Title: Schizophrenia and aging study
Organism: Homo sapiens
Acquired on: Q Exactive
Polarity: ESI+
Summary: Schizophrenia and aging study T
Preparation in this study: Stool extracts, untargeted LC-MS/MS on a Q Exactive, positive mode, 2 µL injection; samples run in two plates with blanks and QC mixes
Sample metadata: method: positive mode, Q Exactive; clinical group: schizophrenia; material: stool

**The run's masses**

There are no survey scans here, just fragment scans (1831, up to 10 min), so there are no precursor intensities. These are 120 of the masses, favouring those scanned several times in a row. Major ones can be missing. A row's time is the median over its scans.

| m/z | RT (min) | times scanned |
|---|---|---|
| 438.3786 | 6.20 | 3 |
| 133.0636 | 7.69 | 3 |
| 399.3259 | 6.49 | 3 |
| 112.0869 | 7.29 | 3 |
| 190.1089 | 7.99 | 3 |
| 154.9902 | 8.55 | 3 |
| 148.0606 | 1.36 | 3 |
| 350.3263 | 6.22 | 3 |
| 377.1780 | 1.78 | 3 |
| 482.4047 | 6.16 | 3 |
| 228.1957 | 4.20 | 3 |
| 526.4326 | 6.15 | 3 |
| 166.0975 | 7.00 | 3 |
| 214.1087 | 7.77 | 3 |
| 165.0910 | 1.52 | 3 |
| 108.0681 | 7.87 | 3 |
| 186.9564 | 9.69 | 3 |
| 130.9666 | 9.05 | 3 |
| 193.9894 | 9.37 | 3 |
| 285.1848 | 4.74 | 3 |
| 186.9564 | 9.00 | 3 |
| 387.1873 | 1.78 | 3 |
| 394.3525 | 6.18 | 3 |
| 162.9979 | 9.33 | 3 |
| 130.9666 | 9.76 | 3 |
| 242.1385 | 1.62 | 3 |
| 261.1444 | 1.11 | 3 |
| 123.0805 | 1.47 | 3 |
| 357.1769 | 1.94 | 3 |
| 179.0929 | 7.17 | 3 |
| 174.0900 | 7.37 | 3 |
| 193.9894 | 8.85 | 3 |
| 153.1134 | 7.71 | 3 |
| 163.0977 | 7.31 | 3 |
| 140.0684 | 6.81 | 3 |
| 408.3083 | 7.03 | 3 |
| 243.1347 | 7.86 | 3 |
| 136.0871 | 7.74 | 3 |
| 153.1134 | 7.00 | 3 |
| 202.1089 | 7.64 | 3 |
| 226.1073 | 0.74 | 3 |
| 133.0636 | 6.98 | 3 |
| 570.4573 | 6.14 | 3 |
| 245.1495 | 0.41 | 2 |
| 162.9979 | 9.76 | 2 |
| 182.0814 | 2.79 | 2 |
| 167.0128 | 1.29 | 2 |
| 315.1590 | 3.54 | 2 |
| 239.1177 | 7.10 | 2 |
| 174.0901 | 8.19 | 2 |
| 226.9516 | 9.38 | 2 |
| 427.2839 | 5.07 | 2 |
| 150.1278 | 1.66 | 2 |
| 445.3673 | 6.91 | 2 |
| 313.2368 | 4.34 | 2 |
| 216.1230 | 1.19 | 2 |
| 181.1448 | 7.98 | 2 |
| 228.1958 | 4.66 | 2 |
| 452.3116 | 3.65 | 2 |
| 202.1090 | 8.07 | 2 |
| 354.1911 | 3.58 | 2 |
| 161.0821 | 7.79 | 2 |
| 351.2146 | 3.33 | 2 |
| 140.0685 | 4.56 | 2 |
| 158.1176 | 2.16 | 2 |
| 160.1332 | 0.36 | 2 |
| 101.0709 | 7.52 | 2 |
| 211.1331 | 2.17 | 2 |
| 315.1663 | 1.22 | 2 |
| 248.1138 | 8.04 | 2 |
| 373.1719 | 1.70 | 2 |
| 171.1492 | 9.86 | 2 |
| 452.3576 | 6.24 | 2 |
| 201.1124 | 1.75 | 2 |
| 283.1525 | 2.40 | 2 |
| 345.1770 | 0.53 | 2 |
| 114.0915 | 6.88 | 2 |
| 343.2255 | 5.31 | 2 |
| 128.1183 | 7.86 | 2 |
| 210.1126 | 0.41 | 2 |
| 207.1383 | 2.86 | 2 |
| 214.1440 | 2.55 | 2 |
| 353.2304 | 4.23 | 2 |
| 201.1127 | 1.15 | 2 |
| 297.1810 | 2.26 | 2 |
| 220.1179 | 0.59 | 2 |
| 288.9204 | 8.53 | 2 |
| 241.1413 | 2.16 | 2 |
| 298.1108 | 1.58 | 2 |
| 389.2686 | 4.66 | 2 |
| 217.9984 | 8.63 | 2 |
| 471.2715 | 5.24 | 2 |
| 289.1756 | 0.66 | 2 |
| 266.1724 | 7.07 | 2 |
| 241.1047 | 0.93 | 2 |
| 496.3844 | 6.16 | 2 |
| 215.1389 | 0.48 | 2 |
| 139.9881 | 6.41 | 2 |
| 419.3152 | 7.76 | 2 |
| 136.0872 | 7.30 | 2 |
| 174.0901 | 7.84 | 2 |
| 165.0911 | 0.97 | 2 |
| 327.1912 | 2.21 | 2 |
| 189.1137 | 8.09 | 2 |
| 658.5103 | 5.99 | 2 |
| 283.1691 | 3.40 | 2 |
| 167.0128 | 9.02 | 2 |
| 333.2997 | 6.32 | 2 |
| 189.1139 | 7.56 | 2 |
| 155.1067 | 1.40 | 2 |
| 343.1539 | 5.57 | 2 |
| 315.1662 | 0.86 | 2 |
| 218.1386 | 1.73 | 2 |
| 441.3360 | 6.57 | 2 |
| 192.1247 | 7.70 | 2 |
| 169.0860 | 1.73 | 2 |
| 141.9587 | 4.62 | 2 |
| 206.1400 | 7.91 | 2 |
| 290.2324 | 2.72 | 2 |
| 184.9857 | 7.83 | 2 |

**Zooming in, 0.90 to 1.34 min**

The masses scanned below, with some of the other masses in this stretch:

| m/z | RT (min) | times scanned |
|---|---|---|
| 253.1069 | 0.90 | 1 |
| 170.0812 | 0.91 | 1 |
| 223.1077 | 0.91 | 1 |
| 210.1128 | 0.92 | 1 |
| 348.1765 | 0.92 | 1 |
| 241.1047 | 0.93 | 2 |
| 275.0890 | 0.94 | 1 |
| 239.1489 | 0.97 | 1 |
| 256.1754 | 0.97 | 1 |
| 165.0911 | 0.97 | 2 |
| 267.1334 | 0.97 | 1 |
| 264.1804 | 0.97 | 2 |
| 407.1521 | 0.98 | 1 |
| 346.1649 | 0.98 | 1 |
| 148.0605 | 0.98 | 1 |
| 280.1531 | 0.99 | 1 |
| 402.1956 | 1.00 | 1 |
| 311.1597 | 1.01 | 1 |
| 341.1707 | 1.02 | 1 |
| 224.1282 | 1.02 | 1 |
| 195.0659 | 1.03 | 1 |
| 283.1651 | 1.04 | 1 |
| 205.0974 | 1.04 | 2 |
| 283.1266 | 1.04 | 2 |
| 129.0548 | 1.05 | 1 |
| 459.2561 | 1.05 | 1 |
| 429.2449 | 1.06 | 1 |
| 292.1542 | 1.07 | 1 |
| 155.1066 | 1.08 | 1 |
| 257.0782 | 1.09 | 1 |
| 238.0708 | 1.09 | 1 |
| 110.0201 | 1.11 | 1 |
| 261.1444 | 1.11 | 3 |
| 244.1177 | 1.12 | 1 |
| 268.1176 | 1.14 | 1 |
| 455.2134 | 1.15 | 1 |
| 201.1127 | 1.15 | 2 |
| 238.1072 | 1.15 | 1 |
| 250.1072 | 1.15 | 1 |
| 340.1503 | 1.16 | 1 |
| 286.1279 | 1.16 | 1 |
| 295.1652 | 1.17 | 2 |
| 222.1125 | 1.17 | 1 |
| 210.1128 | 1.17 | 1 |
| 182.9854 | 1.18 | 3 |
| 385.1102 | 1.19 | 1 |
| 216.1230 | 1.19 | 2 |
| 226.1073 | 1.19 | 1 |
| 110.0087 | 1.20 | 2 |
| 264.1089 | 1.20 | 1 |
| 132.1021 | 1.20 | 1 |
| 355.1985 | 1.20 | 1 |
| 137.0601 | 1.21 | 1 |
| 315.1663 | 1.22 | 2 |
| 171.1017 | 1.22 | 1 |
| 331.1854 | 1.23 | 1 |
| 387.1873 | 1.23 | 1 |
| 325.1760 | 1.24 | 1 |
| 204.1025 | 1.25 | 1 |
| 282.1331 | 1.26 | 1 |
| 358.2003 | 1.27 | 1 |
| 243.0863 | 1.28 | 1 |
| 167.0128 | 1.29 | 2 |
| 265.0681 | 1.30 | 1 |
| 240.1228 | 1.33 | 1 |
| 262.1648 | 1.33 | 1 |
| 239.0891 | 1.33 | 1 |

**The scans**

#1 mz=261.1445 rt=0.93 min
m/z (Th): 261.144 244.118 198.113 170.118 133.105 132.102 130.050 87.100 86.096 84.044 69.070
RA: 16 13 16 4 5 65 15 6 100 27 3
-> Level 2: gamma-Glutamylleucine | C11H20N2O5 | [M+H]+ | CC(C)CC(N=C(O)CCC(N)C(=O)O)C(=O)O Isomers are not excluded. Compound class: Organic acids and derivatives / Carboxylic acids and derivatives.
Fragment ions: 84.044 C4H6NO+ (C7H15NO4 lost) | 86.096 C5H12N+ (C6H9NO5 lost) | 130.050 C5H8NO3+ (C6H13NO2 lost) | 132.102 C6H14NO2+ (C5H7NO3 lost) | 170.118 C9H16NO2+ (C2H5NO3 lost) | 198.113 C10H16NO3+ (CH5NO2 lost) | 244.118 C11H18NO5+ (NH3 lost) | 261.144 C11H21N2O5+ precursor

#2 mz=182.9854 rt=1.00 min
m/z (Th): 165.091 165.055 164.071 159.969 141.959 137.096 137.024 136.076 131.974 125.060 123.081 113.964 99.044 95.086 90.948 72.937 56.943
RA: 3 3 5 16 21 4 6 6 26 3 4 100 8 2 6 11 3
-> Reads as inorganic or metal-containing ion.

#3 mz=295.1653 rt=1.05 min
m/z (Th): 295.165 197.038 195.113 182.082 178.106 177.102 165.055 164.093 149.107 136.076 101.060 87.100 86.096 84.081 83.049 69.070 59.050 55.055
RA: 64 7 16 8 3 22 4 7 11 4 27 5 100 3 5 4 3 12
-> Ion C15H23N2O4+, likely [M+H]+ of C15H22N2O4; structure open. Likely class: Carboxylic acids and derivatives. A better scan would help confirm this.
Fragment ions: 55.055 C4H7+ | 83.049 C5H7O+ | 86.096 C5H12N+ | 101.060 C5H9O2+ (C10H14N2O2 lost) | 136.076 C8H10NO+ (C7H13NO3 lost) | 149.107 C9H13N2+ (C6H10O4 lost) | 165.055 C9H9O3+ (C6H14N2O lost) | 177.102 C10H13N2O+ (C5H10O3 lost) | 182.082 C9H12NO3+ (C6H11NO lost) | 195.113 C10H15N2O2+ (C5H8O2 lost) | 295.165 C15H23N2O4+ precursor
Structure candidates for C15H22N2O4 [M+H]+, most likely first: 0.15 H-Leu-Tyr-OH, CC(C)CC(N)C(=O)NC(Cc1ccc(O)cc1)C(=O)O | 0.09 Ile-Tyr, CCC(C)C(N)C(=O)NC(Cc1ccc(O)cc1)C(=O)O | 0.76 something else

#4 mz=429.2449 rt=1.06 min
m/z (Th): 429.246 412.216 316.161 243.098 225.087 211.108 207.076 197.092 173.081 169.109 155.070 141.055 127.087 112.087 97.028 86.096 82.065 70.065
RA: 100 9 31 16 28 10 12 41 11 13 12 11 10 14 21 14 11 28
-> Fragments with one fitting formula: 173.081 C8H13O4+, 169.109 C7H13N4O+, 155.070 C8H11O3+, 141.055 C7H9O3+, 127.087 C6H11N2O+, 112.087 C5H10N3+, 97.028 C5H5O2+, 86.096 C5H12N+, 82.065 C5H8N+, 70.065 C4H8N+. Often a marker: 86.096 (leucine or isoleucine immonium), 70.065 (proline immonium); isomers are possible.

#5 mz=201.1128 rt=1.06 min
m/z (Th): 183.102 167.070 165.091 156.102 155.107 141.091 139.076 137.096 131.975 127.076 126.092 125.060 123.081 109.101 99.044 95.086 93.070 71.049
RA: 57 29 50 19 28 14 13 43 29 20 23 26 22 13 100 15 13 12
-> Composition C10H17O4+; not identified further.
Fragment ions: 71.049 C4H7O+ (C6H10O3 lost) | 93.070 C7H9+ (C3H8O4 lost) | 95.086 C7H11+ (C3H6O4 lost) | 99.044 C5H7O2+ (C5H10O2 lost) | 109.101 C8H13+ (C2H4O4 lost) | 123.081 C8H11O+ (C2H6O3 lost) | 125.060 C7H9O2+ (C3H8O2 lost) | 127.076 C7H11O2+ (C3H6O2 lost) | 137.096 C9H13O+ (CH2O2 + H2O lost) | 139.076 C8H11O2+ (C2H6O2 lost) | 141.091 C8H13O2+ (C2H4O2 lost) | 155.107 C9H15O2+ (CH2O2 lost) | 165.091 C10H13O2+ (2 H2O lost) | 167.070 C9H11O3+ | 183.102 C10H15O3+ (H2O lost)

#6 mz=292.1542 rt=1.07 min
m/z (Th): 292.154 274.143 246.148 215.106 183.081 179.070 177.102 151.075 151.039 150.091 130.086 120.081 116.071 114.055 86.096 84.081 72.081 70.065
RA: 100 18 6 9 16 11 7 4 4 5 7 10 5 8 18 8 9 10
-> Ion C16H22NO4+, likely [M+H]+ of C16H21NO4; structure open.
Fragment ions: 70.065 C4H8N+ | 72.081 C4H10N+ | 84.081 C5H10N+ | 86.096 C5H12N+ | 114.055 C5H8NO2+ (C11H14O2 lost) | 116.071 C5H10NO2+ (C11H12O2 lost) | 120.081 C8H10N+ (C8H12O4 lost) | 130.086 C6H12NO2+ (C10H10O2 lost) | 150.091 C9H12NO+ (C7H10O3 lost) | 151.039 C8H7O3+ (C8H15NO lost) | 151.075 C9H11O2+ (C7H11NO2 lost) | 179.070 C10H11O3+ (C6H11NO lost) | 183.081 C13H11O+ | 215.106 C14H15O2+ (C2H7NO2 lost) | 246.148 C15H20NO2+ (CH2O2 lost) | 292.154 C16H22NO4+ precursor

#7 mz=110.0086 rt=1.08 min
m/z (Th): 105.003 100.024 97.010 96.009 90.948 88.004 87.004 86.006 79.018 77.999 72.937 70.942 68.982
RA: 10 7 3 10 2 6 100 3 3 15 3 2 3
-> Probably not a sample metabolite as such: magnesium adduct ion, MgC3H4NO2+.

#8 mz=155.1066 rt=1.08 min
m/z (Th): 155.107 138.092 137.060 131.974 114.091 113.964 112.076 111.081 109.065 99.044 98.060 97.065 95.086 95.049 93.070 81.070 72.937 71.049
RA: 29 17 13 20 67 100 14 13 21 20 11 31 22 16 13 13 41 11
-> Ion C9H15O2+, likely [M+H]+ of C9H14O2; structure open.

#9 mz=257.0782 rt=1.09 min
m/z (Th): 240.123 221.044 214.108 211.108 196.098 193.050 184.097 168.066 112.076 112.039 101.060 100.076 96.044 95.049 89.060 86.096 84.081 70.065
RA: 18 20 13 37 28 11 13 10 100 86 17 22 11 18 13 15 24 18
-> Fragments with one fitting formula: 168.066 C8H10NO3+, 112.076 C6H10NO+, 112.039 C5H6NO2+, 101.060 C5H9O2+, 100.076 C5H10NO+, 96.044 C5H6NO+, 95.049 C6H7O+, 89.060 C4H9O2+, 86.096 C5H12N+, 84.081 C5H10N+, 70.065 C4H8N+. Often a marker: 86.096 (leucine or isoleucine immonium), 84.081 (lysine or pipecolate immonium), 70.065 (proline immonium); isomers are possible.

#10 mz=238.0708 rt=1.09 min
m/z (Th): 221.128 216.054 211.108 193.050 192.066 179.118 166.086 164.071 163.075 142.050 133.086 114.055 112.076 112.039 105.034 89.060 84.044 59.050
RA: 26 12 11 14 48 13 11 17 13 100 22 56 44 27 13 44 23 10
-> Ion C11H12NO5+, likely [M+H]+ of C11H11NO5; structure open.
Fragment ions: 59.050 C3H7O+ (C8H5NO4 lost) | 84.044 C4H6NO+ (C7H6O4 lost) | 105.034 C7H5O+ (C4H7NO4 lost) | 112.039 C5H6NO2+ (C6H6O3 lost) | 114.055 C5H8NO2+ (C6H4O3 lost) | 142.050 C6H8NO3+ (C5H4O2 lost) | 163.075 C10H11O2+ (CHNO3 lost) | 164.071 C9H10NO2+ (C2H2O3 lost) | 166.086 C9H12NO2+ (C2O3 lost) | 192.066 C10H10NO3+ (CH2O2 lost) | 193.050 C10H9O4+ (CH3NO lost)
Structure candidates for C11H11NO5 [M+H]+, most likely first: 0.40 O=C(CN1C(=O)CCC1C(=O)O)c1ccco1 | 0.09 O=C(O)CC1=C(c2ccoc2)CNC1C(=O)O | 0.05 O=C(O)CC1=C(c2ccco2)CNC1C(=O)O | 0.46 something else

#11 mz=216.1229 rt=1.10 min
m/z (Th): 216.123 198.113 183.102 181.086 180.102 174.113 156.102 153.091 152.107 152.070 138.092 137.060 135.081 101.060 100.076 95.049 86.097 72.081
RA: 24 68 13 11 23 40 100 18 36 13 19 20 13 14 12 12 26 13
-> Composition C10H18NO4+; not identified further.
Fragment ions: 72.081 C4H10N+ (C6H8O4 lost) | 86.097 C5H12N+ (C5H6O4 lost) | 95.049 C6H7O+ (C4H11NO3 lost) | 100.076 C5H10NO+ (C5H8O3 lost) | 101.060 C5H9O2+ (C5H9NO2 lost) | 135.081 C9H11O+ | 137.060 C8H9O2+ | 138.092 C8H12NO+ (C2H6O3 lost) | 152.070 C8H10NO2+ | 152.107 C9H14NO+ (CH2O2 + H2O lost) | 153.091 C9H13O2+ (CH5NO2 lost) | 156.102 C8H14NO2+ (C2H4O2 lost) | 174.113 C8H16NO3+ (C2H2O lost) | 180.102 C10H14NO2+ (2 H2O lost) | 181.086 C10H13O3+ (H2O + NH3 lost) | 198.113 C10H16NO3+ (H2O lost) | 216.123 C10H18NO4+ precursor

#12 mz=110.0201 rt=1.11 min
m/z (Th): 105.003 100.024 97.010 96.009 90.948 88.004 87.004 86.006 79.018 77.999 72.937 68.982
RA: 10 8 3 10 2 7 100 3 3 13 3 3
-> Reads as inorganic or metal-containing ion. A better scan would help confirm this.

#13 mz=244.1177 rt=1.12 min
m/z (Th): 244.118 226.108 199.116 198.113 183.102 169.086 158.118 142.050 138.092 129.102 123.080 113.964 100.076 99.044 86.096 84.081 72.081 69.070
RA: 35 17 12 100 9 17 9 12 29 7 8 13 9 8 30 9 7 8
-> Comes out with scan 1, and the two masses fit one molecule, C11H20N2O5, as [M+H]+ there and [M+H-NH3]+ here. The ion is then C11H18NO5+.
Fragment ions: 69.070 C5H9+ (C6H9NO5 lost) | 72.081 C4H10N+ (C7H8O5 lost) | 84.081 C5H10N+ (C6H8O5 lost) | 86.096 C5H12N+ (C6H6O5 lost) | 99.044 C5H7O2+ (C6H11NO3 lost) | 100.076 C5H10NO+ (C6H8O4 lost) | 123.080 C8H11O+ (C3H7NO4 lost) | 138.092 C8H12NO+ (C3H6O4 lost) | 142.050 C6H8NO3+ (C5H10O2 lost) | 158.118 C8H16NO2+ (C3H2O3 lost) | 169.086 C9H13O3+ (C2H5NO2 lost) | 183.102 C10H15O3+ (CH3NO2 lost) | 198.113 C10H16NO3+ (CH2O2 lost) | 226.108 C11H16NO4+ (H2O lost) | 244.118 C11H18NO5+ precursor
Structure candidates for C11H17NO5 [M+H]+, most likely first: 0.13 CC(C)C(NC(=O)CC=CCC(=O)O)C(=O)O (in silico) | 0.87 something else

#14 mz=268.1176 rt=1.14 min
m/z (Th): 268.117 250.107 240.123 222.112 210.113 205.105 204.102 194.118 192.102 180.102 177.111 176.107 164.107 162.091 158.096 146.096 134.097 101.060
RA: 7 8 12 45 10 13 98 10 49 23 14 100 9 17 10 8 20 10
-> Composition C13H18NO5+; not identified further.
Fragment ions: 101.060 C5H9O2+ (C8H9NO3 lost) | 134.097 C9H12N+ (C4H6O5 lost) | 146.096 C10H12N+ (C3H6O5 lost) | 158.096 C11H12N+ (C2H6O5 lost) | 162.091 C10H12NO+ (C3H6O4 lost) | 164.107 C10H14NO+ (C3H4O4 lost) | 176.107 C11H14NO+ (C2H4O4 lost) | 180.102 C10H14NO2+ (C3H4O3 lost) | 192.102 C11H14NO2+ (C2H4O3 lost) | 194.118 C11H16NO2+ (C2H2O3 lost) | 204.102 C12H14NO2+ (CH2O2 + H2O lost) | 210.113 C11H16NO3+ (C2H2O2 lost) | 222.112 C12H16NO3+ (CH2O2 lost) | 240.123 C12H18NO4+ (CO lost) | 250.107 C13H16NO4+ (H2O lost) | 268.117 C13H18NO5+ precursor

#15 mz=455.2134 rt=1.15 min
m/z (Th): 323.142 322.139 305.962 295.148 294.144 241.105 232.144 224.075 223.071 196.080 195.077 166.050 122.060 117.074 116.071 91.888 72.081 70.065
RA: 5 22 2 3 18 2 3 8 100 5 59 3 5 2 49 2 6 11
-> Fragments with one fitting formula: 116.071 C5H10NO2+, 72.081 C4H10N+, 70.065 C4H8N+. Formula candidates: C20H31N4O8+ 0.15.

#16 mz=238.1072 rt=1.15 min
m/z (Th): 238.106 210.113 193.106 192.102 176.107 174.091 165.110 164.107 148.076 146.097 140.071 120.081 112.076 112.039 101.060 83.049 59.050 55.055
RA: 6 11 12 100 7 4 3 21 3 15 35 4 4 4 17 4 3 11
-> Composition C12H16NO4+; not identified further.
Fragment ions: 55.055 C4H7+ (C8H9NO4 lost) | 101.060 C5H9O2+ (C7H7NO2 lost) | 112.039 C5H6NO2+ (C7H10O2 lost) | 140.071 C7H10NO2+ (C5H6O2 lost) | 146.097 C10H12N+ (C2H4O4 lost) | 164.107 C10H14NO+ (C2H2O3 lost) | 174.091 C11H12NO+ (CH2O2 + H2O lost) | 176.107 C11H14NO+ (CH2O3 lost) | 192.102 C11H14NO2+ (CH2O2 lost) | 210.113 C11H16NO3+ (CO lost) | 238.106 C12H16NO4+ precursor

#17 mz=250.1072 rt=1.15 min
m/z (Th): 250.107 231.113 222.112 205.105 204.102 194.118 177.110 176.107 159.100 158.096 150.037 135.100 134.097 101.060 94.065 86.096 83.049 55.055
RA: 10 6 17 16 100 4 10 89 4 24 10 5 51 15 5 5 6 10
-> Composition C13H16NO4+; not identified further.
Fragment ions: 55.055 C4H7+ (C9H9NO4 lost) | 83.049 C5H7O+ (C8H9NO3 lost) | 86.096 C5H12N+ (C8H4O4 lost) | 94.065 C6H8N+ (C7H8O4 lost) | 101.060 C5H9O2+ (C8H7NO2 lost) | 134.097 C9H12N+ (C4H4O4 lost) | 158.096 C11H12N+ (C2H4O4 lost) | 176.107 C11H14NO+ (C2H2O3 lost) | 204.102 C12H14NO2+ (CH2O2 lost) | 222.112 C12H16NO3+ (CO lost) | 250.107 C13H16NO4+ precursor

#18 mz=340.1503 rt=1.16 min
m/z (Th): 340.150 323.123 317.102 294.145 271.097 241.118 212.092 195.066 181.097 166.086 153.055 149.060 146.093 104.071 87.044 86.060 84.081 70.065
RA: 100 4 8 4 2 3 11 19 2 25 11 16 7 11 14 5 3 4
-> Ion C15H22N3O6+, likely [M+H]+ of C15H21N3O6; structure open. Likely class: Carboxylic acids and derivatives.
Fragment ions: 70.065 C4H8N+ | 84.081 C5H10N+ | 86.060 C4H8NO+ | 87.044 C4H7O2+ | 104.071 C4H10NO2+ | 146.093 C5H12N3O2+ (C10H10O4 lost) | 149.060 C9H9O2+ (C6H13N3O4 lost) | 153.055 C8H9O3+ (C7H13N3O3 lost) | 166.086 C9H12NO2+ (C6H10N2O4 lost) | 181.097 C9H13N2O2+ (C6H9NO4 lost) | 195.066 C10H11O4+ (C5H11N3O2 lost) | 212.092 C10H14NO4+ (C5H8N2O2 lost) | 241.118 C11H17N2O4+ (C4H5NO2 lost) | 294.145 C14H20N3O4+ (CH2O2 lost) | 323.123 C15H19N2O6+ (NH3 lost) | 340.150 C15H22N3O6+ precursor

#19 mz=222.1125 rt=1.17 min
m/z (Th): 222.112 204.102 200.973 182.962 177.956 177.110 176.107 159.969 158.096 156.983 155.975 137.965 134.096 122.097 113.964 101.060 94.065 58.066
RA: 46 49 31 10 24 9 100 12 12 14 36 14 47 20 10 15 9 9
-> Ion C12H16NO3+, likely [M+H]+ of C12H15NO3; structure open.
Fragment ions: 58.066 C3H8N+ (C9H8O3 lost) | 94.065 C6H8N+ (C6H8O3 lost) | 101.060 C5H9O2+ (C7H7NO lost) | 122.097 C8H12N+ (C4H4O3 lost) | 134.096 C9H12N+ (C3H4O3 lost) | 158.096 C11H12N+ (CH2O2 + H2O lost) | 176.107 C11H14NO+ (CH2O2 lost) | 204.102 C12H14NO2+ (H2O lost) | 222.112 C12H16NO3+ precursor

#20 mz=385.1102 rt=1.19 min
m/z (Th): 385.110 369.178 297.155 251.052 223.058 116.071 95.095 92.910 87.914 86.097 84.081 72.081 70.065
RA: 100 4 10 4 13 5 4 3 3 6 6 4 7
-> Losses from the precursor: C6H10O5 to 223.058. Fragments with one fitting formula: 116.071 C5H10NO2+, 86.097 C5H12N+, 84.081 C5H10N+, 72.081 C4H10N+, 70.065 C4H8N+. Often a marker: 86.097 (leucine or isoleucine immonium), 84.081 (lysine or pipecolate immonium), 70.065 (proline immonium); isomers are possible.

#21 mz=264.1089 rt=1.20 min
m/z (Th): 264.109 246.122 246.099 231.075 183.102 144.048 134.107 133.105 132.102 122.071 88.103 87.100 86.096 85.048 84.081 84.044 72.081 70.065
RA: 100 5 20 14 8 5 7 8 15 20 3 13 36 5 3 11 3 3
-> Losses from the precursor: H2O to 246.099. Formula candidates: C11H14N5O3+ 0.93. If right, neutral C11H13N5O3, [M+H]+. Assuming C11H14N5O3+: peaks explained: 246.099 C11H12N5O2+, 122.071 C6H8N3+, 84.081 C5H10N+, 84.044 C4H6NO+, 72.081 C4H10N+, 70.065 C4H8N+.

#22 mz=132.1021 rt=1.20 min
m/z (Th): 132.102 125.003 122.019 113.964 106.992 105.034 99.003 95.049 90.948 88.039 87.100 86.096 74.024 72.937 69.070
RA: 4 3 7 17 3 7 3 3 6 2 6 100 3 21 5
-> Ion C6H14NO2+, likely [M+H]+ of C6H13NO2; structure open. Likely class: Carboxylic acids and derivatives.
Fragment ions: 69.070 C5H9+ (CH5NO2 lost) | 86.096 C5H12N+ (CH2O2 lost) | 132.102 C6H14NO2+ precursor
Structure candidates for C6H13NO2 [M+H]+, most likely first: 0.29 Leucine, CC(C)CC(N)C(=O)O | 0.12 Isoleucine, CCC(C)C(N)C(=O)O | 0.05 Norleucine, CCCCC(N)C(=O)O | 0.54 something else

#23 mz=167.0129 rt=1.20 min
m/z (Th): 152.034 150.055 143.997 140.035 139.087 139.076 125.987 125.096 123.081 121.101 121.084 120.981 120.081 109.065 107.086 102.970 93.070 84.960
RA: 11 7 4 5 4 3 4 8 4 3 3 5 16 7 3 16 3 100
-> Probably not a sample metabolite as such: calcium adduct ion, CaC5H7N2O2+.

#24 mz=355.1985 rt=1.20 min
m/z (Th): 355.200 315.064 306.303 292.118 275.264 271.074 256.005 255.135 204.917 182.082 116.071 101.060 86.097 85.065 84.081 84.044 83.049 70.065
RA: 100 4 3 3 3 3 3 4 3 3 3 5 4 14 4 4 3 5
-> Fragments with one fitting formula: 116.071 C5H10NO2+, 101.060 C5H9O2+, 86.097 C5H12N+, 85.065 C5H9O+, 84.081 C5H10N+, 84.044 C4H6NO+, 83.049 C5H7O+, 70.065 C4H8N+. Often a marker: 86.097 (leucine or isoleucine immonium), 84.081 (lysine or pipecolate immonium), 84.044 (glutamate or glutamine fragment); isomers are possible.

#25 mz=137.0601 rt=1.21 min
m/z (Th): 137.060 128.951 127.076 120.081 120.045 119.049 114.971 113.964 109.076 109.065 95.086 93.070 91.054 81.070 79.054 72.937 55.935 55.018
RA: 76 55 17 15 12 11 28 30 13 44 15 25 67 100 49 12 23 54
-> Losses from the precursor: H2O to 119.049, CO to 109.065, CO2 to 93.070, CH2O2 to 91.054. Fragments with one fitting formula: 109.065 C7H9O+, 93.070 C7H9+, 91.054 C7H7+, 81.070 C6H9+, 79.054 C6H7+, 55.018 C3H3O+. Often a marker: 91.054 (benzyl or tropylium); isomers are possible.

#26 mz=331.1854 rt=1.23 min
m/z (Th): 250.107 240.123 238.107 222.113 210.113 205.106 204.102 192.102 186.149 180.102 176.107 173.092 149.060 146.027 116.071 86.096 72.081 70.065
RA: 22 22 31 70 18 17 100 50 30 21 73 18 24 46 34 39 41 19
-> Losses from the precursor: C3H9NO2 to 240.123. Fragments with one fitting formula: 173.092 C7H13N2O3+, 116.071 C5H10NO2+, 86.096 C5H12N+, 72.081 C4H10N+, 70.065 C4H8N+. Often a marker: 86.096 (leucine or isoleucine immonium), 70.065 (proline immonium); isomers are possible.

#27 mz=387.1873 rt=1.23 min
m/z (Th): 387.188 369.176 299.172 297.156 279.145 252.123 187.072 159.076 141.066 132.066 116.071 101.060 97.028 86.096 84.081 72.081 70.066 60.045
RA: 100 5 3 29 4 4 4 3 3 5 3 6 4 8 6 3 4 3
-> Best ion formula, uncertain: C16H27N4O7+.
Fragment ions: 60.045 C2H6NO+ | 70.066 C4H8N+ | 72.081 C4H10N+ | 84.081 C5H10N+ | 86.096 C5H12N+ | 97.028 C5H5O2+ | 101.060 C5H9O2+ | 116.071 C5H10NO2+ | 132.066 C5H10NO3+ | 141.066 C6H9N2O2+ | 159.076 C6H11N2O3+ | 187.072 C7H11N2O4+ | 252.123 C13H18NO4+ (C3H9N3O3 lost) | 297.156 C13H21N4O4+ (C3H6O3 lost) | 299.172 C13H23N4O4+ (C3H4O3 lost) | 387.188 C16H27N4O7+ precursor

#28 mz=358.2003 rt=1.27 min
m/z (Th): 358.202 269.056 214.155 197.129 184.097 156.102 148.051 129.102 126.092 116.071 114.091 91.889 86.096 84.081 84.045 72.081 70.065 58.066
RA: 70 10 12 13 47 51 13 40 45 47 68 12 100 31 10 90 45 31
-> Fragments with one fitting formula: 156.102 C8H14NO2+, 129.102 C6H13N2O+, 126.092 C7H12NO+, 116.071 C5H10NO2+, 114.091 C6H12NO+, 86.096 C5H12N+, 84.081 C5H10N+, 84.045 C4H6NO+, 72.081 C4H10N+, 70.065 C4H8N+, 58.066 C3H8N+. Often a marker: 86.096 (leucine or isoleucine immonium), 84.081 (lysine or pipecolate immonium), 70.065 (proline immonium); isomers are possible. Formula candidates: C21H28NO4+ 0.24.

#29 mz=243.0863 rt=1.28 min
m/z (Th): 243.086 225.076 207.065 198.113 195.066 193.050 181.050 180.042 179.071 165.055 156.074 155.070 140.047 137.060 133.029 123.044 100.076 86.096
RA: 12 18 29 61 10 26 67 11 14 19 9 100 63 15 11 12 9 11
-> Formula only (level 4): C11H14O6, [M+H]+.
Fragment ions: 123.044 C7H7O2+ (C4H8O4 lost) | 133.029 C8H5O2+ | 137.060 C8H9O2+ (C3H6O4 lost) | 140.047 C7H8O3+• | 155.070 C8H11O3+ (C3H4O3 lost) | 165.055 C9H9O3+ (C2H6O3 lost) | 179.071 C10H11O3+ (CH2O2 + H2O lost) | 180.042 C9H8O4+• | 181.050 C9H9O4+ (C2H6O2 lost) | 193.050 C10H9O4+ | 195.066 C10H11O4+ (CH4O2 lost) | 207.065 C11H11O4+ (2 H2O lost) | 225.076 C11H13O5+ (H2O lost) | 243.086 C11H15O6+ precursor

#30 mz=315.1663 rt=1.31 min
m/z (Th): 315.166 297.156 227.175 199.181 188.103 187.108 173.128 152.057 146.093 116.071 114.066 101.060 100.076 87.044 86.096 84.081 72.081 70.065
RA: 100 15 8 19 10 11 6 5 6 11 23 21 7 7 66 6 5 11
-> Best ion formula, uncertain: C13H23N4O5+.
Fragment ions: 70.065 C4H8N+ | 72.081 C4H10N+ | 84.081 C5H10N+ | 86.096 C5H12N+ | 87.044 C4H7O2+ | 100.076 C5H10NO+ | 101.060 C5H9O2+ | 114.066 C4H8N3O+ | 116.071 C5H10NO2+ (C8H13N3O3 lost) | 146.093 C5H12N3O2+ (C8H11NO3 lost) | 173.128 C8H17N2O2+ (C5H6N2O3 lost) | 187.108 C8H15N2O3+ (C5H8N2O2 lost) | 188.103 C7H14N3O3+ (C6H9NO2 lost) | 199.181 C11H23N2O+ (C2N2O4 lost) | 227.175 C12H23N2O2+ (CN2O3 lost) | 297.156 C13H21N4O4+ (H2O lost) | 315.166 C13H23N4O5+ precursor

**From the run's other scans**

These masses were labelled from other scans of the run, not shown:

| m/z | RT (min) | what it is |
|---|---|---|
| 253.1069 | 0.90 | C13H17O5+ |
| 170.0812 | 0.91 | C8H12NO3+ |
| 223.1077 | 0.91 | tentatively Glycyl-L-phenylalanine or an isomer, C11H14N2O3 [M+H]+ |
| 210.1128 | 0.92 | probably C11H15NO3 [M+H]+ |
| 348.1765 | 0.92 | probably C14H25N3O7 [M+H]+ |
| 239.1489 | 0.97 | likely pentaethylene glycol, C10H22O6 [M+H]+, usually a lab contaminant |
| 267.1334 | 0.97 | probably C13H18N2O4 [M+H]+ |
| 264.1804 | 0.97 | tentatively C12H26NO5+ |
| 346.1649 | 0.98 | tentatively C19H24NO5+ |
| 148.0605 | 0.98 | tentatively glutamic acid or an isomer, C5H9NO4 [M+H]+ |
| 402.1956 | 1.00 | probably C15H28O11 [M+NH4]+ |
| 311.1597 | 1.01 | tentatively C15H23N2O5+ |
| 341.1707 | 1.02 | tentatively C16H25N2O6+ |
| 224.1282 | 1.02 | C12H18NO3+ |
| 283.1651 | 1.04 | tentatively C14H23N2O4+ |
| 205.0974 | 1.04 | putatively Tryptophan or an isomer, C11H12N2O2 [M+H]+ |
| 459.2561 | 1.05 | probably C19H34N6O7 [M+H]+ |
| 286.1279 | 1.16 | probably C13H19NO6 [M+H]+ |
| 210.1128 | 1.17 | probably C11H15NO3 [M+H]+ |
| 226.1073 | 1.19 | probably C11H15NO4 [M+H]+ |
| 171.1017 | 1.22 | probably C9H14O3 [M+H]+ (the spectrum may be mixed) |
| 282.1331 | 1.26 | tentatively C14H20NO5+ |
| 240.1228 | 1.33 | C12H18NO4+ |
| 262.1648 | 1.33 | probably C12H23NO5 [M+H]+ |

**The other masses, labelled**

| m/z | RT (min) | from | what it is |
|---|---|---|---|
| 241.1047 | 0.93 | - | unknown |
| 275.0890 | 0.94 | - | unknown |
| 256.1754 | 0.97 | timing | probably [M+NH4]+ of the molecule that gives 239.1489 (likely pentaethylene glycol), usually a lab contaminant |
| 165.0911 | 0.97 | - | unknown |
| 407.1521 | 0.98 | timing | probably [M+Na]+ of the molecule that gives 402.1956 (C15H28O11) |
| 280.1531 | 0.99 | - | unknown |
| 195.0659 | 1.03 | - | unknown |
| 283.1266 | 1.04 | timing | probably [M+Na]+ of the molecule that gives 261.1444 (putatively gamma-Glutamylleucine or an isomer) |
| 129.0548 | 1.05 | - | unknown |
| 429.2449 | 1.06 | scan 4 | unknown |
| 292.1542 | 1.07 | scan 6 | probably C16H21NO4 [M+H]+ |
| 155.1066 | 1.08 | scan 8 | probably C9H14O2 [M+H]+ |
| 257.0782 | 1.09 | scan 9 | unknown |
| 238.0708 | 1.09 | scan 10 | probably C11H11NO5 [M+H]+ |
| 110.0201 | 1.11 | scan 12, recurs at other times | probably an inorganic or metal-containing ion (perhaps background, or a peak's tail) |
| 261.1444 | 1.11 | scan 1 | putatively gamma-Glutamylleucine or an isomer, C11H20N2O5 [M+H]+ |
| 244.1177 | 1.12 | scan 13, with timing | probably [M+H-NH3]+ of the molecule that gives 261.1444 (putatively gamma-Glutamylleucine or an isomer) |
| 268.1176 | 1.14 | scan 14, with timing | probably [M+H-H2O]+ of the molecule that gives 286.1279 (C13H19NO6) |
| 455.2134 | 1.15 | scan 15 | unknown |
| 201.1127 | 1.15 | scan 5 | C10H17O4+ |
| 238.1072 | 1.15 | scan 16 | C12H16NO4+ |
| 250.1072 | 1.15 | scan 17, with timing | probably [M+H-2H2O]+ of the molecule that gives 286.1279 (C13H19NO6) |
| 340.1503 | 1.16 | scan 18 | probably C15H21N3O6 [M+H]+ |
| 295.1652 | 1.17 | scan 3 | probably C15H22N2O4 [M+H]+ |
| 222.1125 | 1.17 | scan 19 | probably C12H15NO3 [M+H]+ |
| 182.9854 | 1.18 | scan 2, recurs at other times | probably an inorganic or metal-containing ion (perhaps background, or a peak's tail) |
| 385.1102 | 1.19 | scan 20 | unknown |
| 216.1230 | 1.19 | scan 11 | C10H18NO4+ |
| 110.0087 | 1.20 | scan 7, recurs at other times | probably a magnesium adduct ion (perhaps background, or a peak's tail) |
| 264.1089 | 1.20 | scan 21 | unknown |
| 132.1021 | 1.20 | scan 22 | probably C6H13NO2 [M+H]+ |
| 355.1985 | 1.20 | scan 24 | unknown |
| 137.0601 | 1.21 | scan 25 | unknown |
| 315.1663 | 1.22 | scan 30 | tentatively C13H23N4O5+ |
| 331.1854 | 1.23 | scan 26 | unknown |
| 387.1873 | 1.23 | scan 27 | tentatively C16H27N4O7+ |
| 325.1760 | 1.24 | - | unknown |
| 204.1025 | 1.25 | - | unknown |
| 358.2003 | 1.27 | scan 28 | unknown |
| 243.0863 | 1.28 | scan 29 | probably C11H14O6 [M+H]+ |
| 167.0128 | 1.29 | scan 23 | probably a calcium adduct ion |
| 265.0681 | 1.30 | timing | probably [M+Na]+ of the molecule that gives 243.0863 (C11H14O6) |
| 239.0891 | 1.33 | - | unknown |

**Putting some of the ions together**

- At 0.97 min, 2 masses probably come from one molecule, likely pentaethylene glycol (C10H22O6), usually a lab contaminant: 239.1489 [M+H]+ and 256.1754 [M+NH4]+.
- At 1.00 min, 2 masses probably come from one molecule, C15H28O11: 402.1956 [M+NH4]+ and 407.1521 [M+Na]+.
- At 1.11 min, 3 masses probably come from one molecule, putatively gamma-Glutamylleucine or an isomer (C11H20N2O5): 261.1444 [M+H]+, 283.1266 [M+Na]+ and 244.1177 [M+H-NH3]+.
- At 1.16 min, 3 masses probably come from one molecule, C13H19NO6: 286.1279 [M+H]+, 268.1176 [M+H-H2O]+ and 250.1072 [M+H-2H2O]+.
- At 1.28 min, 2 masses probably come from one molecule, C11H14O6: 243.0863 [M+H]+ and 265.0681 [M+Na]+.